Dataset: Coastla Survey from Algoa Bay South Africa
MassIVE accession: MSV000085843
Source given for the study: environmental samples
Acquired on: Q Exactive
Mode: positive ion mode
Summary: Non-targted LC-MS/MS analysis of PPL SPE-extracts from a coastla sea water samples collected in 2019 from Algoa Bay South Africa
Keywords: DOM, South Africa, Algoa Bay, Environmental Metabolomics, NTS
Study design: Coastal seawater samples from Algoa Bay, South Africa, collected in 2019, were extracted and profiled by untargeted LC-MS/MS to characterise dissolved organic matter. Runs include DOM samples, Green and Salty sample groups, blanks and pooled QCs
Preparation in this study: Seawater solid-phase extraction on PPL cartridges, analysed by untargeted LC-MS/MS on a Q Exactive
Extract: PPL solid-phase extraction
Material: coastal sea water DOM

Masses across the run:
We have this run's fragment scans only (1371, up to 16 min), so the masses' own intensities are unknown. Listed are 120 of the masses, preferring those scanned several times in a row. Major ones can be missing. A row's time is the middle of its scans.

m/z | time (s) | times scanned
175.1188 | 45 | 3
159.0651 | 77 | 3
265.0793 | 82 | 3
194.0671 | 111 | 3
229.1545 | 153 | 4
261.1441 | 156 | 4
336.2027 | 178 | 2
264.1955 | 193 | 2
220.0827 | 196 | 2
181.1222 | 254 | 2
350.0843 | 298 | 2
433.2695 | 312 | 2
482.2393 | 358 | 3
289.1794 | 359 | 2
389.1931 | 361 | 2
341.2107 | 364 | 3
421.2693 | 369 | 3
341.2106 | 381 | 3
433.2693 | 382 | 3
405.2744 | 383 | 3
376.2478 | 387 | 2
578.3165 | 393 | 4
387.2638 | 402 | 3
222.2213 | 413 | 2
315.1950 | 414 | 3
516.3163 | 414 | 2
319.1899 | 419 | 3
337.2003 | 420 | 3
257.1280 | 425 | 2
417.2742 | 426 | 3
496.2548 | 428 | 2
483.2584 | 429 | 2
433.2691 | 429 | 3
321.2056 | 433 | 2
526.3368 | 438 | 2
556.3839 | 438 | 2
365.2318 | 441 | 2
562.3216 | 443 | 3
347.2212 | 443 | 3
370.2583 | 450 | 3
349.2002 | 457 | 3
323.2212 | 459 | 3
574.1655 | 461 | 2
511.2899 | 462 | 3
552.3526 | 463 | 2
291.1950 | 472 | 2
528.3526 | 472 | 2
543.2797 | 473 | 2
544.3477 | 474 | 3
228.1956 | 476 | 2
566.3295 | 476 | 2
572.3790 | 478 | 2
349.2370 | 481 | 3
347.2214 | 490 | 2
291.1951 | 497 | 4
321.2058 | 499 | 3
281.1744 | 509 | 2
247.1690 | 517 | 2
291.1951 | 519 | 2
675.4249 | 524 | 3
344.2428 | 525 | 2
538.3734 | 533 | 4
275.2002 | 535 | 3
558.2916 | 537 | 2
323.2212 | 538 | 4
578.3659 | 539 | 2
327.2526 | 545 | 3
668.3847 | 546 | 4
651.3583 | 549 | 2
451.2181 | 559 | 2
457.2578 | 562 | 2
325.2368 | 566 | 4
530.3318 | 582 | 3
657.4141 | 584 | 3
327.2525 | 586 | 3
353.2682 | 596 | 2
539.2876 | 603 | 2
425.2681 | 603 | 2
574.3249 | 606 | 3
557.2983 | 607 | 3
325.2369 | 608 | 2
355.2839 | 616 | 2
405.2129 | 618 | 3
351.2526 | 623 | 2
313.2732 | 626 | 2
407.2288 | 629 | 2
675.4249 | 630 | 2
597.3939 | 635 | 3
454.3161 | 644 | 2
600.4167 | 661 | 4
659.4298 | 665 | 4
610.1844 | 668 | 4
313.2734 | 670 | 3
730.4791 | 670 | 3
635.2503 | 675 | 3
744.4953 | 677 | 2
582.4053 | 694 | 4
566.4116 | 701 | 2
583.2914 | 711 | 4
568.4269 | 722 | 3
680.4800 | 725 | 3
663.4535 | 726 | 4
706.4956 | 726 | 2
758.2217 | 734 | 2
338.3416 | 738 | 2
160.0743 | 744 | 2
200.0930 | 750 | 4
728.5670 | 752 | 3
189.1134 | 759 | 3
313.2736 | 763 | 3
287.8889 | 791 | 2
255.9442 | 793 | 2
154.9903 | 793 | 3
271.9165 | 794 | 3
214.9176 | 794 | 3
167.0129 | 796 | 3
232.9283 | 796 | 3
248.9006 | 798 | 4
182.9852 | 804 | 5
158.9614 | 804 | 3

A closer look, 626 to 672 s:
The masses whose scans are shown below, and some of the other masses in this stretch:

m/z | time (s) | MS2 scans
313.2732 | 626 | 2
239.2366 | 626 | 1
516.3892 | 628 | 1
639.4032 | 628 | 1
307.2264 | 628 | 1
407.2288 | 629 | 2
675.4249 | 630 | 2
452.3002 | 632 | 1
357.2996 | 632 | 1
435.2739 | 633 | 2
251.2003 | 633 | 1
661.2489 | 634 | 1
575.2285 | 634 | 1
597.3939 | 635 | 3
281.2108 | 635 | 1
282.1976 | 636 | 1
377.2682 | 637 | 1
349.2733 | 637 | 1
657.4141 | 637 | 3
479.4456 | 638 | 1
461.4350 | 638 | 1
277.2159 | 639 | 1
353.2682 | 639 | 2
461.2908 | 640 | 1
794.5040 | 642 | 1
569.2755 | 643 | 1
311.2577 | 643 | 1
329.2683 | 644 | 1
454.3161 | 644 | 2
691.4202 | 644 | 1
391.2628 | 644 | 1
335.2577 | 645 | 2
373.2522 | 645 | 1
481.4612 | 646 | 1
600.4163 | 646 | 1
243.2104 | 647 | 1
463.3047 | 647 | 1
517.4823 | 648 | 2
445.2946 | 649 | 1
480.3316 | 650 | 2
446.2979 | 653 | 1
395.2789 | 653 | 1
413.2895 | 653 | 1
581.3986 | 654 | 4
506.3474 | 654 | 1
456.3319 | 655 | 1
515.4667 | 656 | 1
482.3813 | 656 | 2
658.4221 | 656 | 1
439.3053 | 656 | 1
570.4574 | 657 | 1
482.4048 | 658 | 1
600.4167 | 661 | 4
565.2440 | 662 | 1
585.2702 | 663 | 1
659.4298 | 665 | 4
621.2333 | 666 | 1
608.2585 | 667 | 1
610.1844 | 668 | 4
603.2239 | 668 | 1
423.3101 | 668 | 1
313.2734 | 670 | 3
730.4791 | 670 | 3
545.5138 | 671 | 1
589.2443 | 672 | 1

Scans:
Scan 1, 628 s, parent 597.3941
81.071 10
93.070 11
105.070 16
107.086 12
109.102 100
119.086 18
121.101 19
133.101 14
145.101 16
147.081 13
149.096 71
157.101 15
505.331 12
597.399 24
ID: Composition C40H53O4+; not identified further. Confidence 1.00.
Peak assignments:
- m/z 81.071 C6H9+
- m/z 93.070 C7H9+
- m/z 105.070 C8H9+
- m/z 107.086 C8H11+
- m/z 109.102 C8H13+
- m/z 119.086 C9H11+
- m/z 145.101 C11H13+
- m/z 147.081 C10H11O+
- m/z 149.096 C10H13O+
- m/z 157.101 C12H13+
- m/z 505.331 C33H45O4+ (C7H8 lost)
- m/z 597.399 C40H53O4+ (precursor)

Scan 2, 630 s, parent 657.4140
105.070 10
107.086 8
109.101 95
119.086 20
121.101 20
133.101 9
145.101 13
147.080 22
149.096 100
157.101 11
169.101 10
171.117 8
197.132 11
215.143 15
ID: Composition C42H57O6+; not identified further. Confidence 0.99.
Possible structures (probability):
- CC(=O)OC1CC(C)(C)C(=C=CC(=CC=CC(C)=CC=CC=C(C)C=CC=C(C)C(=O)CC23OC2(C)CC(O)CC3(C)C)CO)C(C)(O)C1 as [M+H-H2O]+, p=23%
- CC(=O)OC1CC(C)(C)C(=C=CC(C)=CC=CC(C)=CC=CC=C(C)C=CC=C(C#CC23OC2(C)CC(O)CC3(C)C)CO)C(C)(O)C1 as [M+H]+, p=4%
- other, p=73%
Peak assignments:
- m/z 105.070 C8H9+
- m/z 107.086 C8H11+
- m/z 109.101 C8H13+
- m/z 119.086 C9H11+
- m/z 145.101 C11H13+
- m/z 147.080 C10H11O+
- m/z 149.096 C10H13O+
- m/z 157.101 C12H13+
- m/z 169.101 C13H13+
- m/z 171.117 C13H15+
- m/z 197.132 C15H17+
- m/z 215.143 C15H19O+

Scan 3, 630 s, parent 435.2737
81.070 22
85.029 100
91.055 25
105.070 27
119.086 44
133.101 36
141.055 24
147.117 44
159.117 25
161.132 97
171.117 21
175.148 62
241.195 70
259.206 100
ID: Composition C25H39O6+; not identified further. Confidence 0.97.
Peak assignments:
- m/z 81.070 C6H9+
- m/z 85.029 C4H5O2+
- m/z 91.055 C7H7+
- m/z 105.070 C8H9+
- m/z 119.086 C9H11+
- m/z 141.055 C7H9O3+
- m/z 147.117 C11H15+
- m/z 159.117 C12H15+
- m/z 161.132 C12H17+
- m/z 171.117 C13H15+
- m/z 175.148 C13H19+
- m/z 241.195 C18H25+ (C7H14O6 lost)
- m/z 259.206 C18H27O+ (C7H12O5 lost)

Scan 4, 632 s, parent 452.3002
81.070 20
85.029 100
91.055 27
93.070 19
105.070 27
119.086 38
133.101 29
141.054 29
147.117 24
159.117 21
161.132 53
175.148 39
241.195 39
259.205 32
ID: Composition C25H42NO6+; not identified further. Confidence 1.00.
Peak assignments:
- m/z 81.070 C6H9+
- m/z 85.029 C4H5O2+
- m/z 91.055 C7H7+
- m/z 93.070 C7H9+
- m/z 105.070 C8H9+
- m/z 119.086 C9H11+
- m/z 141.054 C7H9O3+
- m/z 147.117 C11H15+
- m/z 159.117 C12H15+
- m/z 161.132 C12H17+
- m/z 175.148 C13H19+
- m/z 241.195 C18H25+
- m/z 259.205 C18H27O+ (C7H15NO5 lost)

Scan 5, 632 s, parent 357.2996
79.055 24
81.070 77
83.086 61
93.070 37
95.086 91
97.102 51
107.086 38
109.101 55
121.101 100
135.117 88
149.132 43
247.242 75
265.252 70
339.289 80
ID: Lipid MG 18:1 (C21H40O4, [M+H]+), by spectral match.
Peak assignments:
- m/z 81.070 C6H9+
- m/z 83.086 C6H11+
- m/z 93.070 C7H9+
- m/z 95.086 C7H11+
- m/z 97.102 C7H13+
- m/z 107.086 C8H11+
- m/z 109.101 C8H13+
- m/z 135.117 C10H15+
- m/z 149.132 C11H17+
- m/z 247.242 C18H31+
- m/z 265.252 C18H33O+ (C3H8O3 lost)
- m/z 339.289 C21H39O3+ (H2O lost)

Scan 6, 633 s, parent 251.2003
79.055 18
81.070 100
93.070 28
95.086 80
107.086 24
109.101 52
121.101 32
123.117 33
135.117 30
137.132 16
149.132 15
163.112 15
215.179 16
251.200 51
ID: Composition C16H27O2+; not identified further. Confidence 1.00. Likely class: Fatty Acyls.
Peak assignments:
- m/z 79.055 C6H7+ (C10H20O2 lost)
- m/z 81.070 C6H9+ (C10H18O2 lost)
- m/z 93.070 C7H9+ (C9H18O2 lost)
- m/z 95.086 C7H11+ (C9H16O2 lost)
- m/z 107.086 C8H11+ (C8H16O2 lost)
- m/z 109.101 C8H13+ (C8H14O2 lost)
- m/z 123.117 C9H15+ (C7H12O2 lost)
- m/z 135.117 C10H15+ (C6H12O2 lost)
- m/z 137.132 C10H17+ (C6H10O2 lost)
- m/z 149.132 C11H17+ (C5H10O2 lost)
- m/z 163.112 C11H15O+ (C5H12O lost)
- m/z 215.179 C16H23+ (2 H2O lost)
- m/z 251.200 C16H27O2+ (precursor)

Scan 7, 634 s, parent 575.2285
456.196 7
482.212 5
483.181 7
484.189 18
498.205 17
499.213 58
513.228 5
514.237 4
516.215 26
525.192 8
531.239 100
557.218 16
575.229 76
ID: Formula candidates: C34H31N4O5+ 0.38. Mass differences fit H2O to 557.218, CO2 to 531.239.

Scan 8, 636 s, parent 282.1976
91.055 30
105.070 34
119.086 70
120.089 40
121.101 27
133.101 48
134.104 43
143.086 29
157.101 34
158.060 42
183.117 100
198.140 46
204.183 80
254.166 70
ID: Mass differences fit C2H4 to 254.166. Fragments with one fitting formula: 157.101 C12H13+, 143.086 C11H11+, 119.086 C9H11+, 105.070 C8H9+, 91.055 C7H7+.

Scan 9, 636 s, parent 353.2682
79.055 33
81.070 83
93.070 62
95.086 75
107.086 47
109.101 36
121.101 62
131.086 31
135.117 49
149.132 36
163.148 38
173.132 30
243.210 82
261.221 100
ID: [M+H]+ of MG 18:3, C21H36O4. Confidence 0.92.
Peak assignments:
- m/z 79.055 C6H7+
- m/z 81.070 C6H9+
- m/z 93.070 C7H9+
- m/z 95.086 C7H11+
- m/z 107.086 C8H11+
- m/z 109.101 C8H13+
- m/z 131.086 C10H11+
- m/z 135.117 C10H15+
- m/z 149.132 C11H17+
- m/z 163.148 C12H19+ (C9H18O4 lost)
- m/z 173.132 C13H17+
- m/z 243.210 C18H27+
- m/z 261.221 C18H29O+ (C3H8O3 lost)

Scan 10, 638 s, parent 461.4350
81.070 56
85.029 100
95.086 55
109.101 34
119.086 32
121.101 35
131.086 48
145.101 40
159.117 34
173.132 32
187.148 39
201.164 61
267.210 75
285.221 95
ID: Composition C31H57O2+; not identified further. A better scan would help confirm this. Confidence 0.96.
Peak assignments:
- m/z 81.070 C6H9+
- m/z 85.029 C4H5O2+
- m/z 95.086 C7H11+
- m/z 109.101 C8H13+
- m/z 119.086 C9H11+
- m/z 131.086 C10H11+
- m/z 145.101 C11H13+
- m/z 159.117 C12H15+
- m/z 173.132 C13H17+
- m/z 187.148 C14H19+
- m/z 201.164 C15H21+

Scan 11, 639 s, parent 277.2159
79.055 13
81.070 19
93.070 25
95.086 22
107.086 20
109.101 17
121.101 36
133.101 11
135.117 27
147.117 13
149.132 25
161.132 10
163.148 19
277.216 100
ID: Composition C18H29O2+; not identified further. Confidence 1.00.
Peak assignments:
- m/z 79.055 C6H7+ (C12H22O2 lost)
- m/z 81.070 C6H9+ (C12H20O2 lost)
- m/z 93.070 C7H9+ (C11H20O2 lost)
- m/z 95.086 C7H11+ (C11H18O2 lost)
- m/z 107.086 C8H11+ (C10H18O2 lost)
- m/z 109.101 C8H13+ (C10H16O2 lost)
- m/z 135.117 C10H15+ (C8H14O2 lost)
- m/z 147.117 C11H15+ (C7H14O2 lost)
- m/z 149.132 C11H17+ (C7H12O2 lost)
- m/z 161.132 C12H17+ (C6H12O2 lost)
- m/z 163.148 C12H19+ (C6H10O2 lost)
- m/z 277.216 C18H29O2+ (precursor)

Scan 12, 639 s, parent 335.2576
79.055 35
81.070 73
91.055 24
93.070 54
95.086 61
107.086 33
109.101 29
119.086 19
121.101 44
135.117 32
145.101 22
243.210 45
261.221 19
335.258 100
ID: Composition C21H35O3+; not identified further. Confidence 1.00.
Peak assignments:
- m/z 79.055 C6H7+
- m/z 81.070 C6H9+
- m/z 91.055 C7H7+
- m/z 93.070 C7H9+
- m/z 95.086 C7H11+
- m/z 107.086 C8H11+
- m/z 109.101 C8H13+
- m/z 119.086 C9H11+
- m/z 135.117 C10H15+
- m/z 145.101 C11H13+ (C10H22O3 lost)
- m/z 243.210 C18H27+ (C3H8O3 lost)
- m/z 261.221 C18H29O+ (C3H6O2 lost)
- m/z 335.258 C21H35O3+ (precursor)

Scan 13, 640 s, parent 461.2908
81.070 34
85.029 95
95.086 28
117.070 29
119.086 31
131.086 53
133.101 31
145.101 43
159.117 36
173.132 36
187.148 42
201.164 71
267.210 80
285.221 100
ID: Best ion formula, uncertain: C27H41O6+.
Peak assignments:
- m/z 81.070 C6H9+
- m/z 85.029 C4H5O2+
- m/z 95.086 C7H11+
- m/z 117.070 C9H9+
- m/z 119.086 C9H11+
- m/z 131.086 C10H11+
- m/z 145.101 C11H13+
- m/z 159.117 C12H15+
- m/z 173.132 C13H17+
- m/z 187.148 C14H19+
- m/z 201.164 C15H21+
- m/z 267.210 C20H27+ (C7H14O6 lost)
- m/z 285.221 C20H29O+ (C7H12O5 lost)

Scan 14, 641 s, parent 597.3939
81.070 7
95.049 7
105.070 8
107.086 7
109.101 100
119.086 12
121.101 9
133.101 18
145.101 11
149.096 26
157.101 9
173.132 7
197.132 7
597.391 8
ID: Composition C40H53O4+; not identified further. Confidence 1.00.
Peak assignments:
- m/z 81.070 C6H9+
- m/z 95.049 C6H7O+
- m/z 105.070 C8H9+
- m/z 107.086 C8H11+
- m/z 109.101 C8H13+
- m/z 119.086 C9H11+
- m/z 145.101 C11H13+
- m/z 149.096 C10H13O+
- m/z 157.101 C12H13+
- m/z 173.132 C13H17+
- m/z 197.132 C15H17+
- m/z 597.391 C40H53O4+ (precursor)

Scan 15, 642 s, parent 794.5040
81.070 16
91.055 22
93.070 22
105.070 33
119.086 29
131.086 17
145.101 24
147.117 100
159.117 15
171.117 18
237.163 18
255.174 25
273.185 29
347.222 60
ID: Best ion formula, uncertain: C43H72NO12+. Confidence 0.78.
Peak assignments:
- m/z 81.070 C6H9+
- m/z 91.055 C7H7+
- m/z 93.070 C7H9+
- m/z 105.070 C8H9+
- m/z 119.086 C9H11+
- m/z 131.086 C10H11+
- m/z 145.101 C11H13+
- m/z 147.117 C11H15+
- m/z 159.117 C12H15+
- m/z 171.117 C13H15+
- m/z 237.163 C18H21+
- m/z 255.174 C18H23O+
- m/z 273.185 C18H25O2+
- m/z 347.222 C21H31O4+

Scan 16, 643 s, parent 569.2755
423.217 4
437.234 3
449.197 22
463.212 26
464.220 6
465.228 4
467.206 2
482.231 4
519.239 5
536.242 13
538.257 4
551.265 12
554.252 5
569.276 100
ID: C33H37N4O5+; most likely C33H36N4O5 as [M+H]+. No structure assigned. Confidence 0.75.
Peak assignments:
- m/z 437.234 C28H29N4O+ (C5H8O4 lost)
- m/z 449.197 C28H25N4O2+ (C5H12O3 lost)
- m/z 463.212 C29H27N4O2+ (C4H10O3 lost)
- m/z 464.220 C26H30N3O5+ (C7H7N lost)
- m/z 465.228 C29H29N4O2+ (C4H8O3 lost)
- m/z 482.231 C29H30N4O3+•
- m/z 519.239 C32H31N4O3+
- m/z 536.242 C32H32N4O4+•
- m/z 538.257 C32H34N4O4+•
- m/z 551.265 C33H35N4O4+ (H2O lost)
- m/z 554.252 C32H34N4O5+•
- m/z 569.276 C33H37N4O5+ (precursor)

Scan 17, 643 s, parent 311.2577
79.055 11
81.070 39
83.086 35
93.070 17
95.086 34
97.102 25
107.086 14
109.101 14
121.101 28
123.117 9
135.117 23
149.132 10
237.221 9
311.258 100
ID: Composition C19H35O3+; not identified further. Confidence 1.00.
Peak assignments:
- m/z 79.055 C6H7+
- m/z 81.070 C6H9+
- m/z 83.086 C6H11+
- m/z 93.070 C7H9+
- m/z 95.086 C7H11+
- m/z 97.102 C7H13+
- m/z 107.086 C8H11+
- m/z 109.101 C8H13+
- m/z 123.117 C9H15+ (C10H20O3 lost)
- m/z 135.117 C10H15+ (C9H20O3 lost)
- m/z 149.132 C11H17+ (C8H18O3 lost)
- m/z 237.221 C16H29O+ (C3H6O2 lost)
- m/z 311.258 C19H35O3+ (precursor)

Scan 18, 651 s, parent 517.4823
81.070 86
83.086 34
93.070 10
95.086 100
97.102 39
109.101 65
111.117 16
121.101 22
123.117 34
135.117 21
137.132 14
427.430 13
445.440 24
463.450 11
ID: C31H65O5+; most likely C31H64O5 as [M+H]+. No structure assigned. Confidence 0.97.
Peak assignments:
- m/z 81.070 C6H9+
- m/z 83.086 C6H11+
- m/z 93.070 C7H9+
- m/z 95.086 C7H11+
- m/z 97.102 C7H13+
- m/z 109.101 C8H13+
- m/z 111.117 C8H15+
- m/z 123.117 C9H15+
- m/z 135.117 C10H15+
- m/z 137.132 C10H17+
- m/z 427.430 C31H55+
- m/z 445.440 C31H57O+

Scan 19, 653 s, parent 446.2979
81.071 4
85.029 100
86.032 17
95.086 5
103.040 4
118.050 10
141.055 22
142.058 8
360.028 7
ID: Fragments with one fitting formula: 141.055 C7H9O3+, 118.050 C4H8NO3+, 85.029 C4H5O2+.

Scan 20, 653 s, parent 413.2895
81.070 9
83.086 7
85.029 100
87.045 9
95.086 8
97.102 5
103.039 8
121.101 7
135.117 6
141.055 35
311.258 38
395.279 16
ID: Best ion formula, uncertain: C23H41O6+.
Peak assignments:
- m/z 81.070 C6H9+
- m/z 83.086 C6H11+
- m/z 85.029 C4H5O2+
- m/z 87.045 C4H7O2+
- m/z 95.086 C7H11+
- m/z 97.102 C7H13+
- m/z 103.039 C4H7O3+
- m/z 135.117 C10H15+
- m/z 141.055 C7H9O3+
- m/z 311.258 C19H35O3+ (C4H6O3 lost)
- m/z 395.279 C23H39O5+ (H2O lost)

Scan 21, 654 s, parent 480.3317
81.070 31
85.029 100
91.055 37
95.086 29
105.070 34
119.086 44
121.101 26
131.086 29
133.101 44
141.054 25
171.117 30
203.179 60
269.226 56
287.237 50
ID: Composition C27H46NO6+; not identified further. Confidence 0.99.
Peak assignments:
- m/z 81.070 C6H9+
- m/z 85.029 C4H5O2+
- m/z 91.055 C7H7+
- m/z 95.086 C7H11+
- m/z 105.070 C8H9+
- m/z 119.086 C9H11+
- m/z 131.086 C10H11+
- m/z 141.054 C7H9O3+
- m/z 171.117 C13H15+
- m/z 203.179 C15H23+
- m/z 269.226 C20H29+
- m/z 287.237 C20H31O+ (C7H15NO5 lost)

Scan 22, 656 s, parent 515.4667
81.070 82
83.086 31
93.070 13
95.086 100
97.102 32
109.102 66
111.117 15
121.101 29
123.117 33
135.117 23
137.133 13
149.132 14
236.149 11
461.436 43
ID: C31H63O5+; most likely C31H62O5 as [M+H]+. No structure assigned. Confidence 0.97.
Possible structures for C31H62O5 [M+H]+ (probability):
- 2-[2,2,3,3-tetrakis(2-hydroxyethyl)cyclohenicosyl]ethanol, OCCC1CCCCCCCCCCCCCCCCCCC(CCO)(CCO)C1(CCO)CCO, p=14%
- [2,2,3,3-tetrakis(hydroxymethyl)cyclohexacosyl]methanol, OCC1CCCCCCCCCCCCCCCCCCCCCCCC(CO)(CO)C1(CO)CO, p=6%
- other, p=80%
Peak assignments:
- m/z 81.070 C6H9+
- m/z 83.086 C6H11+
- m/z 93.070 C7H9+
- m/z 95.086 C7H11+
- m/z 97.102 C7H13+
- m/z 109.102 C8H13+
- m/z 111.117 C8H15+
- m/z 123.117 C9H15+
- m/z 135.117 C10H15+
- m/z 137.133 C10H17+
- m/z 149.132 C11H17+
- m/z 461.436 C31H57O2+ (3 H2O lost)

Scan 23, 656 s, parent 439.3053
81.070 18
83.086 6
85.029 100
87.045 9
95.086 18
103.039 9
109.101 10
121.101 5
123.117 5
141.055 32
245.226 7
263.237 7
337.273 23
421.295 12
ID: Best ion formula, uncertain: C25H43O6+.
Peak assignments:
- m/z 81.070 C6H9+
- m/z 83.086 C6H11+
- m/z 85.029 C4H5O2+
- m/z 87.045 C4H7O2+
- m/z 95.086 C7H11+
- m/z 103.039 C4H7O3+
- m/z 109.101 C8H13+
- m/z 123.117 C9H15+
- m/z 141.055 C7H9O3+
- m/z 245.226 C18H29+ (C7H14O6 lost)
- m/z 263.237 C18H31O+ (C7H12O5 lost)
- m/z 337.273 C21H37O3+ (C4H6O3 lost)
- m/z 421.295 C25H41O5+ (H2O lost)

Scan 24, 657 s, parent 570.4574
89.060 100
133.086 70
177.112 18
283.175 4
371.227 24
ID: C29H64NO9+; most likely C29H60O9 as [M+NH4]+. No structure assigned. Confidence 0.96.
Possible structures for C29H60O9 [M+NH4]+ (probability):
- CCCCCCCCCCCC(C)OCCOCCOCCOCCOCCOCCOCCOCCO, p=26%
- CCCCCCCCCCCCCOCCOCCOCCOCCOCCOCCOCCOCCO, p=14%
- CCCCCCCCCCC(CC)OCCOCCOCCOCCOCCOCCOCCOCCO (in silico), p=4%
- CCCCCCC(CCCCCC)OCCOCCOCCOCCOCCOCCOCCOCCO (in silico), p=3%
- other, p=53%
Peak assignments:
- m/z 89.060 C4H9O2+
- m/z 177.112 C8H17O4+
- m/z 283.175 C12H27O7+
- m/z 371.227 C16H35O9+ (C13H29N lost)

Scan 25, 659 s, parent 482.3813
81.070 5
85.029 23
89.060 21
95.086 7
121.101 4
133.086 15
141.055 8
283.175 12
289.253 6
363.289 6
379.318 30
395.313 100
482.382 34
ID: Fragments with one fitting formula: 141.055 C7H9O3+, 95.086 C7H11+, 89.060 C4H9O2+, 85.029 C4H5O2+.

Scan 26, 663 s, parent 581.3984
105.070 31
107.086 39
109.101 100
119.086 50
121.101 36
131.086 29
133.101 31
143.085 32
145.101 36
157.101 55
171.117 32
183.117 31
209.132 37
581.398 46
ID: C40H53O3+; most likely C40H52O3 as [M+H]+. No structure assigned. Confidence 0.79.
Peak assignments:
- m/z 105.070 C8H9+
- m/z 107.086 C8H11+
- m/z 109.101 C8H13+
- m/z 119.086 C9H11+
- m/z 131.086 C10H11+
- m/z 143.085 C11H11+
- m/z 145.101 C11H13+
- m/z 157.101 C12H13+
- m/z 171.117 C13H15+
- m/z 183.117 C14H15+
- m/z 209.132 C16H17+
- m/z 581.398 C40H53O3+ (precursor)

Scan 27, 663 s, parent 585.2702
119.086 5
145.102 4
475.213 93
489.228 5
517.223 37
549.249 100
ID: Formula candidates: C32H41O10+ 0.62; C33H37N4O6+ 0.22. Under C32H41O10+: assigned product ions: 549.249 C32H37O8+, 517.223 C31H33O7+, 489.228 C30H33O6+, 475.213 C29H31O6+, 145.102 C11H13+, 119.086 C9H11+. Mass differences fit 2 H2O to 549.249.

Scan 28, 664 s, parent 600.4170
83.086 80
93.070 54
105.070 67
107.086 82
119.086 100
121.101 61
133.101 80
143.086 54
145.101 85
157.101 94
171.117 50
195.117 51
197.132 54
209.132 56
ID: Fragments with one fitting formula: 157.101 C12H13+, 145.101 C11H13+, 143.086 C11H11+, 119.086 C9H11+, 107.086 C8H11+, 105.070 C8H9+, 93.070 C7H9+, 83.086 C6H11+.

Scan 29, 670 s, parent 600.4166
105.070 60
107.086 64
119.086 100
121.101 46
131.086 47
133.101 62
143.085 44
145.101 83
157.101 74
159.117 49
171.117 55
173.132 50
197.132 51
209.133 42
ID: Formula candidates: C36H59NO4P+ 0.28. Fragments with one fitting formula: 173.132 C13H17+, 171.117 C13H15+, 159.117 C12H15+, 157.101 C12H13+, 145.101 C11H13+, 143.085 C11H11+, 131.086 C10H11+, 119.086 C9H11+, 107.086 C8H11+, 105.070 C8H9+.

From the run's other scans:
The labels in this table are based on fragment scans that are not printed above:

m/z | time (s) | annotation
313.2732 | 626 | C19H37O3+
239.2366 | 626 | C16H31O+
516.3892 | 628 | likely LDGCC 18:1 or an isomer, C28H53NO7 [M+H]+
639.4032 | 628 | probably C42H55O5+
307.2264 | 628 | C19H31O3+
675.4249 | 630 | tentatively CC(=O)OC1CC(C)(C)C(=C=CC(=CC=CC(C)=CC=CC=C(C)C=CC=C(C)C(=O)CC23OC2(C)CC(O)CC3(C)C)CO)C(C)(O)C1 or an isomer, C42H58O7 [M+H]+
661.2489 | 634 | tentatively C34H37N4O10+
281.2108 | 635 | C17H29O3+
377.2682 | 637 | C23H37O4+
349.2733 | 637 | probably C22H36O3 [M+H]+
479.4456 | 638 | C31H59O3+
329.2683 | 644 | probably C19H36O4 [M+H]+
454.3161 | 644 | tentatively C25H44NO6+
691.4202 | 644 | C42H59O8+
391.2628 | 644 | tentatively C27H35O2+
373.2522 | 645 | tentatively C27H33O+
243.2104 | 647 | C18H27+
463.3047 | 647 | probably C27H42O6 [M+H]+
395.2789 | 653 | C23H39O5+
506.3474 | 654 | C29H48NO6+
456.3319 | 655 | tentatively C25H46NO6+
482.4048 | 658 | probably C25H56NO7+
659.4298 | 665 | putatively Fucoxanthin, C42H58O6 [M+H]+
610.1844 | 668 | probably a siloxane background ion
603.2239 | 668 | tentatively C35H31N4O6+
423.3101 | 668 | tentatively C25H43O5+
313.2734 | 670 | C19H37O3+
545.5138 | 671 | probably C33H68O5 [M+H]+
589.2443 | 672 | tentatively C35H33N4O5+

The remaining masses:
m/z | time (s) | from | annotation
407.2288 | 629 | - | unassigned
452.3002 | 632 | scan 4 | C25H42NO6+
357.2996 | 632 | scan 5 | putatively MG 18:1, C21H40O4 [M+H]+
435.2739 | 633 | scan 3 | C25H39O6+
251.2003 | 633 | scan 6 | C16H27O2+
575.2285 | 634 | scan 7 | unassigned
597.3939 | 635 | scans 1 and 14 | C40H53O4+
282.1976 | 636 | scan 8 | unassigned
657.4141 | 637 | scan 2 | C42H57O6+
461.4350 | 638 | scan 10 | probably C31H57O2+
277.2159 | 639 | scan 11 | C18H29O2+
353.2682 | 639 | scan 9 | MG 18:3, C21H36O4 [M+H]+
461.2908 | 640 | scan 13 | tentatively C27H41O6+
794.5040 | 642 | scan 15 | tentatively C43H72NO12+
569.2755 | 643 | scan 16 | probably C33H36N4O5 [M+H]+
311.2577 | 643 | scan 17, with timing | probably [M+H-H2O]+ of the molecule that gives 329.2683 (C19H36O4)
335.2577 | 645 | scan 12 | C21H35O3+
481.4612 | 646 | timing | probably [M+H-2H2O]+ of the molecule that gives 517.4823 (C31H64O5)
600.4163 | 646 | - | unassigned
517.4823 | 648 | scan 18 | probably C31H64O5 [M+H]+
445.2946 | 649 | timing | probably [M+H-H2O]+ of the molecule that gives 463.3047 (C27H42O6)
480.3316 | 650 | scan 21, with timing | probably [M+NH4]+ of the molecule that gives 463.3047 (C27H42O6)
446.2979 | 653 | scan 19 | unassigned
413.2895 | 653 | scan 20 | tentatively C23H41O6+
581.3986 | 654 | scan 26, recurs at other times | probably C40H52O3 [M+H]+ (perhaps background, or a peak's tail)
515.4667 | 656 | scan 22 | probably C31H62O5 [M+H]+
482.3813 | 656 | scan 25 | unassigned
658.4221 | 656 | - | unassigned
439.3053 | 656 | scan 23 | tentatively C25H43O6+
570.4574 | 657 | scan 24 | probably C29H60O9 [M+NH4]+
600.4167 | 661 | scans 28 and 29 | unassigned
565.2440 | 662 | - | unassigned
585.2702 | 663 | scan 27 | unassigned
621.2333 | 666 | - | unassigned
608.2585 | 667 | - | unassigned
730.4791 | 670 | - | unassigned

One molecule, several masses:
- At 644 s, 2 masses probably come from one molecule, C19H36O4: 329.2683 [M+H]+ and 311.2577 [M+H-H2O]+.
- At 647 s, 3 masses probably come from one molecule, C27H42O6: 463.3047 [M+H]+, 480.3316 [M+NH4]+ and 445.2946 [M+H-H2O]+.
- At 648 s, 2 masses probably come from one molecule, C31H64O5: 517.4823 [M+H]+ and 481.4612 [M+H-2H2O]+.